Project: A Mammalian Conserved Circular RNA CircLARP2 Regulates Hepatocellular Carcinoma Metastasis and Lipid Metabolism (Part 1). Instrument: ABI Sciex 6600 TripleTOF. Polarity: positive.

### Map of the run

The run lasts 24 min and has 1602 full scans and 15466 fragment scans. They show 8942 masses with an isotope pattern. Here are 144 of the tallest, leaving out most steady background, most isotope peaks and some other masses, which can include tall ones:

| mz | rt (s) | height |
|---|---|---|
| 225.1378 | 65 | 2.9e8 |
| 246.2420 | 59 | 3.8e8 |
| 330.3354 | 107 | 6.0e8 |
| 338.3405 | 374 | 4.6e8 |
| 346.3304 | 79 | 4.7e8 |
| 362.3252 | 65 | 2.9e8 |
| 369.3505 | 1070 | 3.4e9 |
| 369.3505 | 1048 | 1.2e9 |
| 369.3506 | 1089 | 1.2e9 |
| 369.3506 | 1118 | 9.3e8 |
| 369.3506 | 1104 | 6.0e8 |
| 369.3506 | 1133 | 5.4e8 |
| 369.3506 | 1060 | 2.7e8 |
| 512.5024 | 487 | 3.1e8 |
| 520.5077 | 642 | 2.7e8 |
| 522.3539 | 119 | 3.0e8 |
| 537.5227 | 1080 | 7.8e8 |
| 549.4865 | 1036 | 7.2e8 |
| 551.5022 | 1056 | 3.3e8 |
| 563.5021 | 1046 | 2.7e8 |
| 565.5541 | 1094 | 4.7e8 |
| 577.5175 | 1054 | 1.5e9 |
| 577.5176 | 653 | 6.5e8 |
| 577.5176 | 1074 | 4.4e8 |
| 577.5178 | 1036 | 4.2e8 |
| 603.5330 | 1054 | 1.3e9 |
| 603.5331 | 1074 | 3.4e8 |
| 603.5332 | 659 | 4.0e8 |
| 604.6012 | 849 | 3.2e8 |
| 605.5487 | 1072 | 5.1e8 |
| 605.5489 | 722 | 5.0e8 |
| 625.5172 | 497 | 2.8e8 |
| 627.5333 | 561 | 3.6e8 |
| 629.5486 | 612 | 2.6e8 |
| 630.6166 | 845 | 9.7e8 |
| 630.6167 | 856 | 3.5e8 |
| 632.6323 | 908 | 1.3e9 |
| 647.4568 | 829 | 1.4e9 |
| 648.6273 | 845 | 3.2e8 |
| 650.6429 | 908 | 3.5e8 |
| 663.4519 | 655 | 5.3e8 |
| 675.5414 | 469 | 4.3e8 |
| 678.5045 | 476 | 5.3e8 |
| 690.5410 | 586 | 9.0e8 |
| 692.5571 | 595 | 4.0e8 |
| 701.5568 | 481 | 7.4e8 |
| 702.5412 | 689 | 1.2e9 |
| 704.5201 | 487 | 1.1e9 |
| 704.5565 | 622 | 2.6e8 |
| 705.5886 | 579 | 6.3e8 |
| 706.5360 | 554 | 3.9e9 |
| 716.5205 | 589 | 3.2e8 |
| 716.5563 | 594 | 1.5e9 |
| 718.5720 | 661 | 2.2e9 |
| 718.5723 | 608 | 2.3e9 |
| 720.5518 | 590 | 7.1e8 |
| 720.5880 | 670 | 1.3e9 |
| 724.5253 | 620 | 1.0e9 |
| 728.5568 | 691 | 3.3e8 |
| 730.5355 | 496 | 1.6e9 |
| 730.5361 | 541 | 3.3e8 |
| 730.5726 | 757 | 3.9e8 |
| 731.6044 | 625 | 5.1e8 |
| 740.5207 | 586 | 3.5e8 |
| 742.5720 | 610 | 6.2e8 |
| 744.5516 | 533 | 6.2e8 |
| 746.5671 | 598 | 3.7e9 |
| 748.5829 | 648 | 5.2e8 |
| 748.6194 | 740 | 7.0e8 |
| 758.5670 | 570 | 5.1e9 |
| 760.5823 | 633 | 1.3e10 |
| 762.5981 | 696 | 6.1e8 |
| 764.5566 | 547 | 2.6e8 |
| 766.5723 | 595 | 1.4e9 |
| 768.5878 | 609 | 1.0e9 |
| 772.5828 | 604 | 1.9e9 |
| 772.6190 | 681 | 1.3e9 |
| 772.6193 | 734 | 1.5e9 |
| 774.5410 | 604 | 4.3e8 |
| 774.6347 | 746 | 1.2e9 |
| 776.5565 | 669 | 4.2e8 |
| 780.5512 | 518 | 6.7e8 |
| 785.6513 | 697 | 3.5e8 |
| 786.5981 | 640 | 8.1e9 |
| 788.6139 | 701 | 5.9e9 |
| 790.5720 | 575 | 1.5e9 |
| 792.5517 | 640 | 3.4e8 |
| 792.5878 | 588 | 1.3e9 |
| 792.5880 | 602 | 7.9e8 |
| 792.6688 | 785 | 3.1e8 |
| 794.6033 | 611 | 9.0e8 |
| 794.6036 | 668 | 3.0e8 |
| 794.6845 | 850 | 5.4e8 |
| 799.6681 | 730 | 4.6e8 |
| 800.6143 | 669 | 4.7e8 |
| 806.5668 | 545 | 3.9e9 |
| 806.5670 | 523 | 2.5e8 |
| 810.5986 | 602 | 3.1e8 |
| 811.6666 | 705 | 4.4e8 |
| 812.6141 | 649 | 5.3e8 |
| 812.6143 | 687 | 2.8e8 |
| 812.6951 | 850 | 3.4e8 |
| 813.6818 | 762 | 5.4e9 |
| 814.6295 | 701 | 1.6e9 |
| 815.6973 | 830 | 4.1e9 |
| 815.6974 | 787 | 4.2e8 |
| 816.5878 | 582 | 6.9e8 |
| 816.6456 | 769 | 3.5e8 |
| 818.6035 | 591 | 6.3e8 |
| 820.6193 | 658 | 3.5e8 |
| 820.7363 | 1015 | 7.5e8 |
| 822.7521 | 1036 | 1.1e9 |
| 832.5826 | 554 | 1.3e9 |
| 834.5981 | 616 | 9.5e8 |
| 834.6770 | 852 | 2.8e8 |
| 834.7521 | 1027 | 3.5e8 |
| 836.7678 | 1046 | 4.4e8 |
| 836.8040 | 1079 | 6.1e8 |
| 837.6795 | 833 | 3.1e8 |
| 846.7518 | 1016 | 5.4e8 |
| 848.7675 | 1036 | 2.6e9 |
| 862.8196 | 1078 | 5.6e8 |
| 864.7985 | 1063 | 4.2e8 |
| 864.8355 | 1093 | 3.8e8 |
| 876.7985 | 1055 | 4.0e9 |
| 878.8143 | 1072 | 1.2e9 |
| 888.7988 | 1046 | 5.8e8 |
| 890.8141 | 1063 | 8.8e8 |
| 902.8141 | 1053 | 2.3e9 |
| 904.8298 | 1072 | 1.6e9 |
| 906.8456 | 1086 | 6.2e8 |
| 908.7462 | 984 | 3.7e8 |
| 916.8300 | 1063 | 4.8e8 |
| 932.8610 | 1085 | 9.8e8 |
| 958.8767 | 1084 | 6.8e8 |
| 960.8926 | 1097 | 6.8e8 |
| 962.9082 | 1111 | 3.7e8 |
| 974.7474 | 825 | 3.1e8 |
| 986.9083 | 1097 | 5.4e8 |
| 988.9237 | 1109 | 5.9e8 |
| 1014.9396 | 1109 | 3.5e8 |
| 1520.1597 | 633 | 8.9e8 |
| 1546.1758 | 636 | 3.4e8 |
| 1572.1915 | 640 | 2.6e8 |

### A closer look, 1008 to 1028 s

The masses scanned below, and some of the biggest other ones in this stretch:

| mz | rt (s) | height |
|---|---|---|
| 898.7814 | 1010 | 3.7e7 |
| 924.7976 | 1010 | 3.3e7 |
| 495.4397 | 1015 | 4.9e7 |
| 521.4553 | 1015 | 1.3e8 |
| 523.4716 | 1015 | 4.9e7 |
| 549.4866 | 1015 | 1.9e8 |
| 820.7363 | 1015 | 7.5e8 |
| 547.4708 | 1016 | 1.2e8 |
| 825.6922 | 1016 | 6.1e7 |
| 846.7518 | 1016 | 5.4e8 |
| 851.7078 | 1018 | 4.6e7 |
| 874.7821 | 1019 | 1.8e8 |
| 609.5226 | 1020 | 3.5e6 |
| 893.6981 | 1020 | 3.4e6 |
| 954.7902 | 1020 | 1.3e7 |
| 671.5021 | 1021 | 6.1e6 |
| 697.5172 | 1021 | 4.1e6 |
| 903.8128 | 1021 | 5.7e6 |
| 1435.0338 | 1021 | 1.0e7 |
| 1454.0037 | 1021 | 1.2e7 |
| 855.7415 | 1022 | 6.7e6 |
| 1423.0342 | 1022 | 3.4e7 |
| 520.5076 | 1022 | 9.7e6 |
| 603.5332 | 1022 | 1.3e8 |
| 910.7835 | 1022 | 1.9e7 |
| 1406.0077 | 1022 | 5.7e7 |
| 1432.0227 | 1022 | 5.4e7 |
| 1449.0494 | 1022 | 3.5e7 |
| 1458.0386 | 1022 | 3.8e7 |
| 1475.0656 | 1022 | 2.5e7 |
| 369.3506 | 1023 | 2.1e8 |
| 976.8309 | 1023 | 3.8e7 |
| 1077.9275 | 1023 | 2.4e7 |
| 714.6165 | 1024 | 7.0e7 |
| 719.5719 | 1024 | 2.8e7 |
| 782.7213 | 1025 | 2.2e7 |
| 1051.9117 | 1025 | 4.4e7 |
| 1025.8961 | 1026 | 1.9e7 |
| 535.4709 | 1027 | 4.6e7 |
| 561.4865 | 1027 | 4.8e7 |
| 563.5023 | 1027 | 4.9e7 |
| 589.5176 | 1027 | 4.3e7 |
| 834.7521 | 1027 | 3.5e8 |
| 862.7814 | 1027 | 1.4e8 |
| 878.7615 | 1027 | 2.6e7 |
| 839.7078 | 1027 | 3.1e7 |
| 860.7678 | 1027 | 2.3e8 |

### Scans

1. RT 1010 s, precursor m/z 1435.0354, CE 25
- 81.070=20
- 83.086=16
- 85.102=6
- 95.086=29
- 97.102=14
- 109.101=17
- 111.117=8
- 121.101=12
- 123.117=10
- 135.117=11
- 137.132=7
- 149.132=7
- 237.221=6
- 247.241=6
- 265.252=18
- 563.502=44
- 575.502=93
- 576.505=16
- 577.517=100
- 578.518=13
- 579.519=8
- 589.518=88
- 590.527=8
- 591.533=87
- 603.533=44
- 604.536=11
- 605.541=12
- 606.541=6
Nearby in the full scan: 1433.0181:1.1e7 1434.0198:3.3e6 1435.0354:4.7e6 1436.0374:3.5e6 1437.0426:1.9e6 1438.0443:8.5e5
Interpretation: Fragments with one fitting formula: 149.132 C11H17+, 135.117 C10H15+, 123.117 C9H15+, 121.101 C9H13+, 111.117 C8H15+, 109.101 C8H13+, 97.102 C7H13+, 95.086 C7H11+, 85.102 C6H13+, 83.086 C6H11+, 81.070 C6H9+. No formula scored well. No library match.

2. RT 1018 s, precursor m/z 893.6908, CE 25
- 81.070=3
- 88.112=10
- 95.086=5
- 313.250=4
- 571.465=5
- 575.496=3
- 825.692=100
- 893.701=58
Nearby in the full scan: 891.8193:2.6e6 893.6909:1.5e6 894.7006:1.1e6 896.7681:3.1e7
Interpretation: Fragments with one fitting formula: 95.086 C7H11+, 88.112 C5H14N+. No formula scored well. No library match.

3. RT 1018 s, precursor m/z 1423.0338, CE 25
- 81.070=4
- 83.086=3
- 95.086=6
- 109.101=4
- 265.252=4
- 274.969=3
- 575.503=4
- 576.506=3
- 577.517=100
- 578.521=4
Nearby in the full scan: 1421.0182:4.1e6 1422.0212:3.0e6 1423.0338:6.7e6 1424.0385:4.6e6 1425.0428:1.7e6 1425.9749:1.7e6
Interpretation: The ion is C77H150NO17P2+. Some main peaks are unassigned, so the spectrum may be mixed.

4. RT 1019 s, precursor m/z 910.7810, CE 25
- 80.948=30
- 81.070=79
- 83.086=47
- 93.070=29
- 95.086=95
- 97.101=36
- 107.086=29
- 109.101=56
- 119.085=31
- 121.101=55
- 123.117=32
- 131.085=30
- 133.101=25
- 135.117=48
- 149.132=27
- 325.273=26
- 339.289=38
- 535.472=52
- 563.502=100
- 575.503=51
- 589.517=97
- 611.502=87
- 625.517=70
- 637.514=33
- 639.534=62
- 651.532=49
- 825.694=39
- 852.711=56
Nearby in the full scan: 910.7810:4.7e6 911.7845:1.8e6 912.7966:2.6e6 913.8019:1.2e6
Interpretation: The ion is C58H104NO6+. Class: Glycerolipids.
Peak formulas, by exact mass:
  m/z 81.070 C6H9+
  m/z 83.086 C6H11+
  m/z 93.070 C7H9+
  m/z 95.086 C7H11+
  m/z 97.101 C7H13+
  m/z 107.086 C8H11+
  m/z 109.101 C8H13+
  m/z 119.085 C9H11+
  m/z 121.101 C9H13+
  m/z 123.117 C9H15+
  m/z 131.085 C10H11+
  m/z 133.101 C10H13+
  m/z 135.117 C10H15+
  m/z 149.132 C11H17+
  m/z 339.289 C21H39O3+
  m/z 535.472 C34H63O4+
  m/z 563.502 C36H67O4+
  m/z 575.503 C37H67O4+
  m/z 589.517 C38H69O4+
  m/z 611.502 C40H67O4+
  m/z 639.534 C42H71O4+
  m/z 852.711 C54H94NO6+ (C4H10 lost)

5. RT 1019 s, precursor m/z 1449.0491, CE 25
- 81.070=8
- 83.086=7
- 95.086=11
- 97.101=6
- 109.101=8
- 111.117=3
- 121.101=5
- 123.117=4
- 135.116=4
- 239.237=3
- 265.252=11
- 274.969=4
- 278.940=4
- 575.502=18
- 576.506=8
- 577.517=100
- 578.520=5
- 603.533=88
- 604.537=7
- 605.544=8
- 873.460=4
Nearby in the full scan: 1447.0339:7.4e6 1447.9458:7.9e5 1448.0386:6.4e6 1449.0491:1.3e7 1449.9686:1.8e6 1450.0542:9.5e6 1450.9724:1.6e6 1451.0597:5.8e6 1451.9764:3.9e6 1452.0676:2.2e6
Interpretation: The ion is C79H152NO17P2+. Some main peaks are unassigned, so the spectrum may be mixed.

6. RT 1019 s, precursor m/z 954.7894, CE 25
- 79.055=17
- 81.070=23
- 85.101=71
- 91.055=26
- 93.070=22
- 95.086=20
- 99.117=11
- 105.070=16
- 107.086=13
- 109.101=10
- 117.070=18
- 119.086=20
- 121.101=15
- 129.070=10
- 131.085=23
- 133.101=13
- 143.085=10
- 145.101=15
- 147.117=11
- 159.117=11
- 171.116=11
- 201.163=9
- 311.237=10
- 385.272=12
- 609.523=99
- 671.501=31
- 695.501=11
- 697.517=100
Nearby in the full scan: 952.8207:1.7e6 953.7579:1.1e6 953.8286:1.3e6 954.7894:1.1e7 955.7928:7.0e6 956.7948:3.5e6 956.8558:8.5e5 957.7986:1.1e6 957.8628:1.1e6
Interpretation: Tentative composition C63H104NO5+.
Peak formulas, by exact mass:
  m/z 79.055 C6H7+
  m/z 81.070 C6H9+
  m/z 85.101 C6H13+
  m/z 91.055 C7H7+
  m/z 93.070 C7H9+
  m/z 95.086 C7H11+
  m/z 99.117 C7H15+
  m/z 105.070 C8H9+
  m/z 107.086 C8H11+
  m/z 109.101 C8H13+
  m/z 117.070 C9H9+
  m/z 119.086 C9H11+
  m/z 121.101 C9H13+
  m/z 129.070 C10H9+
  m/z 131.085 C10H11+
  m/z 133.101 C10H13+
  m/z 143.085 C11H11+
  m/z 145.101 C11H13+
  m/z 147.117 C11H15+
  m/z 159.117 C12H15+
  m/z 201.163 C15H21+
  m/z 311.237 C22H31O+
  m/z 609.523 C41H69O3+
  m/z 697.517 C47H69O4+

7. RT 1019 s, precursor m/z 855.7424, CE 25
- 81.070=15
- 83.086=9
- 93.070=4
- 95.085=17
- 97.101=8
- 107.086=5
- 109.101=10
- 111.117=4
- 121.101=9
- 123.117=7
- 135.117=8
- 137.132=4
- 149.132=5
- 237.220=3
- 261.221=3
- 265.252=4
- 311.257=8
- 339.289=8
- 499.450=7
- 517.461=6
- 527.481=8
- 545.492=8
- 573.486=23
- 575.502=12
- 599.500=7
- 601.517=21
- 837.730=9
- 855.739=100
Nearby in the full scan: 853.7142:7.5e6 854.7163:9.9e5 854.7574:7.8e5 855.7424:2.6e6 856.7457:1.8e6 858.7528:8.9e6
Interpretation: Fragments with one fitting formula: 149.132 C11H17+, 137.132 C10H17+, 135.117 C10H15+, 123.117 C9H15+, 121.101 C9H13+, 111.117 C8H15+, 109.101 C8H13+, 107.086 C8H11+, 97.101 C7H13+, 95.085 C7H11+, 93.070 C7H9+, 83.086 C6H11+, 81.070 C6H9+. No formula scored well. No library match.

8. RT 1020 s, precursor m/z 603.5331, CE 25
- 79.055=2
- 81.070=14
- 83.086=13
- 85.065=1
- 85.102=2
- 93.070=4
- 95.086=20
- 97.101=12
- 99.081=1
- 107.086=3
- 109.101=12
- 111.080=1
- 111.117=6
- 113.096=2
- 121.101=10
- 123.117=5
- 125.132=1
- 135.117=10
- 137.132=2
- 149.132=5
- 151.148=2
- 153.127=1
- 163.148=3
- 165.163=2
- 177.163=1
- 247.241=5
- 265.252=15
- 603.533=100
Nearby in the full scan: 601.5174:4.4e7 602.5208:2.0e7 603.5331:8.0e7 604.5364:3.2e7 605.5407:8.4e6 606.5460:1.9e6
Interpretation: The ion is C39H71O4+. Class: Glycerolipids.
Peak formulas, by exact mass:
  m/z 79.055 C6H7+
  m/z 81.070 C6H9+
  m/z 83.086 C6H11+
  m/z 85.065 C5H9O+
  m/z 85.102 C6H13+
  m/z 93.070 C7H9+
  m/z 95.086 C7H11+
  m/z 97.101 C7H13+
  m/z 99.081 C6H11O+
  m/z 107.086 C8H11+
  m/z 109.101 C8H13+
  m/z 111.080 C7H11O+
  m/z 111.117 C8H15+
  m/z 113.096 C7H13O+
  m/z 121.101 C9H13+
  m/z 123.117 C9H15+
  m/z 125.132 C9H17+
  m/z 135.117 C10H15+
  m/z 137.132 C10H17+
  m/z 149.132 C11H17+
  m/z 151.148 C11H19+
  m/z 153.127 C10H17O+
  m/z 163.148 C12H19+
  m/z 165.163 C12H21+
  m/z 177.163 C13H21+
  m/z 247.241 C18H31+
  m/z 265.252 C18H33O+
  m/z 603.533 C39H71O4+ precursor

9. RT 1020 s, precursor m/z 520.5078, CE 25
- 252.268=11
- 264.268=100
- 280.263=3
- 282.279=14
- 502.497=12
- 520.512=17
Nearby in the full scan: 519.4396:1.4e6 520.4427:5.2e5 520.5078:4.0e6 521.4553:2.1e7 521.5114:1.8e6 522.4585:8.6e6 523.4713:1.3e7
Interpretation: Fragments are those of a ceramide. Mass fits Cer 18:1;O2/16:0, C34H67NO3, as [M+H-H2O]+.
Peak formulas, by exact mass:
  m/z 252.268 C17H34N+
  m/z 264.268 C18H34N+
  m/z 282.279 C18H36NO+
  m/z 502.497 C34H64NO+ (H2O lost)
  m/z 520.512 C34H66NO2+ precursor

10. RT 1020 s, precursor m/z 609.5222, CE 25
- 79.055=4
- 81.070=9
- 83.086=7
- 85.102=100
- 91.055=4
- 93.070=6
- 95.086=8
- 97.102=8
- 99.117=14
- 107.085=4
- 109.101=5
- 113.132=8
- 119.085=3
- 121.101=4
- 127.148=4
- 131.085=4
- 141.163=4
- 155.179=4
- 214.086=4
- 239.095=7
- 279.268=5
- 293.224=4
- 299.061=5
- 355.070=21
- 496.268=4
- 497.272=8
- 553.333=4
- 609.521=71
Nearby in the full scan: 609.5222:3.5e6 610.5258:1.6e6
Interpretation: Tentative composition C41H69O3+. This ion alone may not settle the call.
Peak formulas, by exact mass:
  m/z 79.055 C6H7+
  m/z 81.070 C6H9+
  m/z 83.086 C6H11+
  m/z 85.102 C6H13+
  m/z 93.070 C7H9+
  m/z 95.086 C7H11+
  m/z 97.102 C7H13+
  m/z 99.117 C7H15+
  m/z 109.101 C8H13+
  m/z 113.132 C8H17+
  m/z 121.101 C9H13+
  m/z 141.163 C10H21+
  m/z 279.268 C19H35O+
  m/z 609.521 C41H69O3+ precursor

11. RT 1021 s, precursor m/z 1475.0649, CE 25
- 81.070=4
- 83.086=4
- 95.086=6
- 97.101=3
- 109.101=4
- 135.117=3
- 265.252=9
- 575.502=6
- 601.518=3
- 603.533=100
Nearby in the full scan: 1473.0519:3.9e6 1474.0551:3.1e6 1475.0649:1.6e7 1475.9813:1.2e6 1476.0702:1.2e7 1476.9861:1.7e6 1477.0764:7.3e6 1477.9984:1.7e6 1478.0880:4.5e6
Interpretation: The ion is C81H154NO17P2+. Some main peaks are unassigned, so the spectrum may be mixed.

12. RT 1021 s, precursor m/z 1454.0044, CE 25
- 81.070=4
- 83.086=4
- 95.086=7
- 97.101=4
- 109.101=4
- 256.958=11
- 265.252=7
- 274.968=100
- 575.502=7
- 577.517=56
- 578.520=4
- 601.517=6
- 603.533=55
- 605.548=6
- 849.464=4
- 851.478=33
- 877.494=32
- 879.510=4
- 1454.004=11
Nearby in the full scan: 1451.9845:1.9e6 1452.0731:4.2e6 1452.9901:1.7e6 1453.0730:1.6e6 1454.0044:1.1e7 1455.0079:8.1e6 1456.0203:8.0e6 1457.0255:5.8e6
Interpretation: Comes out with scan 5, and together they fit one molecule, C79H148O17P2, as [M+NH4]+ there and [M+Na]+ here. So this ion is probably C79H148NaO17P2+.

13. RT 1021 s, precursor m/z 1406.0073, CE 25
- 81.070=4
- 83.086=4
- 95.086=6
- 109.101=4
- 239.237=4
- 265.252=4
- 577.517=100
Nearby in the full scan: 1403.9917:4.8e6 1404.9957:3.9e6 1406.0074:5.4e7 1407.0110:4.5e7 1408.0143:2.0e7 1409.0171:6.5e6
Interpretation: The ion is C77H147O17P2+. Some main peaks are unassigned, so the spectrum may be mixed.

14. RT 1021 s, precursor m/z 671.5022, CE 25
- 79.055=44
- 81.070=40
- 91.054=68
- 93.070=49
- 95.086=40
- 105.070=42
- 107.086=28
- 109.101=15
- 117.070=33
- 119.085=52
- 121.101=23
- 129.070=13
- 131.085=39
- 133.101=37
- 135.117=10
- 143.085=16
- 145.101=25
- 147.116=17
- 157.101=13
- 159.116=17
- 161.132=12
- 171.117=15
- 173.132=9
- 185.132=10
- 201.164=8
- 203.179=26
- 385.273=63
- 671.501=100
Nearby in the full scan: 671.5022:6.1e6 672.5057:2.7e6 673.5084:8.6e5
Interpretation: Tentative composition C45H67O4+.
Peak formulas, by exact mass:
  m/z 79.055 C6H7+
  m/z 81.070 C6H9+
  m/z 91.054 C7H7+
  m/z 93.070 C7H9+
  m/z 95.086 C7H11+
  m/z 105.070 C8H9+
  m/z 107.086 C8H11+
  m/z 109.101 C8H13+
  m/z 117.070 C9H9+
  m/z 119.085 C9H11+
  m/z 121.101 C9H13+
  m/z 129.070 C10H9+
  m/z 131.085 C10H11+
  m/z 133.101 C10H13+
  m/z 135.117 C10H15+
  m/z 143.085 C11H11+
  m/z 145.101 C11H13+
  m/z 147.116 C11H15+
  m/z 157.101 C12H13+
  m/z 159.116 C12H15+
  m/z 161.132 C12H17+
  m/z 171.117 C13H15+
  m/z 173.132 C13H17+
  m/z 185.132 C14H17+
  m/z 201.164 C15H21+
  m/z 203.179 C15H23+
  m/z 385.273 C25H37O3+
  m/z 671.501 C45H67O4+ precursor

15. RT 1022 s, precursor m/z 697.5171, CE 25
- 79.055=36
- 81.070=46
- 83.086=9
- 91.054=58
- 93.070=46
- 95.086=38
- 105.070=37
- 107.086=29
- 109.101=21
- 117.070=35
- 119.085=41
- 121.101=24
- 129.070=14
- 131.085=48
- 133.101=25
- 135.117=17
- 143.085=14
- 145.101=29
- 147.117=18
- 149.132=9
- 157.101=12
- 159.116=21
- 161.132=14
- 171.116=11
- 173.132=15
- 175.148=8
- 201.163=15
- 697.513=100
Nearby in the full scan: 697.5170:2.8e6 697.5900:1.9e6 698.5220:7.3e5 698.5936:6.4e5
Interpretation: Comes out with scan 6, whose fragments include this mass, so it may be a piece formed before the scan. Without that clue: Tentative formulas, best first: C47H69O4+ 0.75. Top candidate: [M+H]+ of C47H68O4. Assuming C47H69O4+: peaks explained: 201.163 C15H21+, 175.148 C13H19+, 173.132 C13H17+, 171.116 C13H15+, 161.132 C12H17+, 159.116 C12H15+, 157.101 C12H13+, 149.132 C11H17+, 147.117 C11H15+, 145.101 C11H13+, 143.085 C11H11+, 135.117 C10H15+, 133.101 C10H13+, 131.085 C10H11+, 129.070 C10H9+, 121.101 C9H13+, 119.085 C9H11+, 117.070 C9H9+, 109.101 C8H13+, 107.086 C8H11+, 105.070 C8H9+, 95.086 C7H11+, 93.070 C7H9+, 91.054 C7H7+, 83.086 C6H11+, 81.070 C6H9+, 79.055 C6H7+. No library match.

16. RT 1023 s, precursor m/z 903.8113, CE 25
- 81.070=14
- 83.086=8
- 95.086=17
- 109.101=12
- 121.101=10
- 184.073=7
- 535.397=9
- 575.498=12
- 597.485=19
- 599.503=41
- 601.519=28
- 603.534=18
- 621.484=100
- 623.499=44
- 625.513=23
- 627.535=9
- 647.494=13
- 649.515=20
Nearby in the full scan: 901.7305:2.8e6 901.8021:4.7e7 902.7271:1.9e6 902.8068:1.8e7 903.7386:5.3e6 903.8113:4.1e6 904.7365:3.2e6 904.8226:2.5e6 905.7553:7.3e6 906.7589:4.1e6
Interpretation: Fragments with one fitting formula: 121.101 C9H13+, 109.101 C8H13+, 95.086 C7H11+, 83.086 C6H11+, 81.070 C6H9+. No formula scored well. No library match. The spectrum may be mixed.

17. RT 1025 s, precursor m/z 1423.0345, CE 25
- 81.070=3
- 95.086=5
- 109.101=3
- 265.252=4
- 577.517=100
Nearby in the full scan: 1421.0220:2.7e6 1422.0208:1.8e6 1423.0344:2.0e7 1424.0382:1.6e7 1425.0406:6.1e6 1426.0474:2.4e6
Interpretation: The ion is C77H150NO17P2+. Some main peaks are unassigned, so the spectrum may be mixed.

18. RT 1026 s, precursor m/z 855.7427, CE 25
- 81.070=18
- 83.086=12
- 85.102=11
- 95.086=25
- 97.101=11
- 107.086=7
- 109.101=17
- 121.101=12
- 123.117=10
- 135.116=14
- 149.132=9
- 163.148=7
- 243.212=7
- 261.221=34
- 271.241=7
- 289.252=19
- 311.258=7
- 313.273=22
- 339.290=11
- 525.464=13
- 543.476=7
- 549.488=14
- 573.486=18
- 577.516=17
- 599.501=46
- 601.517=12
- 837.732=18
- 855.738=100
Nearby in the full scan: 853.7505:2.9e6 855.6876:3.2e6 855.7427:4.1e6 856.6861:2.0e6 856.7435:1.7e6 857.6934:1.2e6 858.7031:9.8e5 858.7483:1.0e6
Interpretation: Fragments with one fitting formula: 163.148 C12H19+, 149.132 C11H17+, 135.116 C10H15+, 123.117 C9H15+, 121.101 C9H13+, 109.101 C8H13+, 107.086 C8H11+, 97.101 C7H13+, 95.086 C7H11+, 85.102 C6H13+, 83.086 C6H11+, 81.070 C6H9+. No formula scored well. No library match.

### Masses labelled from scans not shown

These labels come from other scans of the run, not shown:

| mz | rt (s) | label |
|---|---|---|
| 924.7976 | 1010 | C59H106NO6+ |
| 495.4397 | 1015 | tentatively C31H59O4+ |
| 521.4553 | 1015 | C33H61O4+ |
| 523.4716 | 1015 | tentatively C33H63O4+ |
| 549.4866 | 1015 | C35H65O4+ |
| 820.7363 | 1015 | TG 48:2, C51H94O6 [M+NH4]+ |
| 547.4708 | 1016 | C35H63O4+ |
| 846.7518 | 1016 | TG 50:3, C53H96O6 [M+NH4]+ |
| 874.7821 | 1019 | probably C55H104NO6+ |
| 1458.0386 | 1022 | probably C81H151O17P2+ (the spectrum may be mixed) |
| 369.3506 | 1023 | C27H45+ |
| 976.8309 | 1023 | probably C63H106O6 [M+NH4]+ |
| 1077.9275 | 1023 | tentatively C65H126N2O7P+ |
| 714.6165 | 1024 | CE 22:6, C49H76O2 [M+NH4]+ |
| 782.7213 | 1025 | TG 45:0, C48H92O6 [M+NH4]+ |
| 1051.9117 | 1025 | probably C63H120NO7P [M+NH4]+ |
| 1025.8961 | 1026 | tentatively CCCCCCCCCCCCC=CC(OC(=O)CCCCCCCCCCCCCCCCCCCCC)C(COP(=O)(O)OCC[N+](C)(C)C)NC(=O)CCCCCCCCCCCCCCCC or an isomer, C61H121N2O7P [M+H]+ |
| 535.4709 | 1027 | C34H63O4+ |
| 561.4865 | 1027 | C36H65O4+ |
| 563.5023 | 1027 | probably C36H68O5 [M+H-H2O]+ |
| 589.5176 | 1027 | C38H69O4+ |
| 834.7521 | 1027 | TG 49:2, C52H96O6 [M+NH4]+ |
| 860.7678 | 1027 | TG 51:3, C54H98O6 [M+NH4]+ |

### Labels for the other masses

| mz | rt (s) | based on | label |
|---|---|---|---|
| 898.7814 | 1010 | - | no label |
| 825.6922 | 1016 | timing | probably [M+Na]+ of the molecule that gives 820.7363 (TG 48:2) |
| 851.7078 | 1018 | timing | probably [M+Na]+ of the molecule that gives 846.7518 (TG 50:3) |
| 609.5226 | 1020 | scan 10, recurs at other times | tentatively C41H69O3+ (perhaps background, or a peak's tail) |
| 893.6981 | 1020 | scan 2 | no label |
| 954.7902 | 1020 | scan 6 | tentatively C63H104NO5+ |
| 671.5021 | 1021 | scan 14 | tentatively C45H67O4+ |
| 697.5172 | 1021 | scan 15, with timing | probably an in-source fragment of the molecule that gives 954.7902 (tentatively C63H104NO5+) |
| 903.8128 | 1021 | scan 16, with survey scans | probably an isotope peak of 900.7979 |
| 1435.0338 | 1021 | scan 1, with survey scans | probably an isotope peak of 1432.0227 |
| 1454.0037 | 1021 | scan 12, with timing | probably [M+Na]+ of the molecule that gives 1449.0494 (C79H148O17P2) |
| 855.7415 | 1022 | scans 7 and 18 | no label |
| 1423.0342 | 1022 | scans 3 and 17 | probably C77H150NO17P2+ (the spectrum may be mixed) |
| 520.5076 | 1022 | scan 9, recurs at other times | Cer 18:1;O2/16:0, C34H67NO3 [M+H-H2O]+ (perhaps background, or a peak's tail) |
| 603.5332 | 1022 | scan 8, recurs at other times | C39H71O4+ (perhaps background, or a peak's tail) |
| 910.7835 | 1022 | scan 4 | C58H104NO6+ |
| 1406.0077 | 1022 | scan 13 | probably C77H147O17P2+ (the spectrum may be mixed) |
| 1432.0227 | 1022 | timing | probably [M+H]+ of the molecule that gives 1449.0494 (C79H148O17P2) |
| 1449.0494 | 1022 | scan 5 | probably C79H152NO17P2+ (the spectrum may be mixed), which with 1432.0227 and 1454.0037 fits [M+NH4]+ of C79H148O17P2 |
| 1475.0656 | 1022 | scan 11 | probably C81H154NO17P2+ (the spectrum may be mixed) |
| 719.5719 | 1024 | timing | probably [M+Na]+ of the molecule that gives 714.6165 (CE 22:6) |
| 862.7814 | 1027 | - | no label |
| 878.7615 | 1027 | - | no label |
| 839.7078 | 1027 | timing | probably [M+Na]+ of the molecule that gives 834.7521 (TG 49:2) |

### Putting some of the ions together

- At 1015 s, 2 masses probably come from one molecule, TG 48:2 (C51H94O6): 820.7363 [M+NH4]+ and 825.6922 [M+Na]+.
- At 1016 s, 2 masses probably come from one molecule, TG 50:3 (C53H96O6): 846.7518 [M+NH4]+ and 851.7078 [M+Na]+.
- At 1022 s, 3 masses probably come from one molecule, C79H148O17P2: 1449.0494 [M+NH4]+, 1432.0227 [M+H]+ and 1454.0037 [M+Na]+.
- At 1024 s, 2 masses probably come from one molecule, CE 22:6 (C49H76O2): 714.6165 [M+NH4]+ and 719.5719 [M+Na]+.
- At 1027 s, 2 masses probably come from one molecule, TG 49:2 (C52H96O6): 834.7521 [M+NH4]+ and 839.7078 [M+Na]+.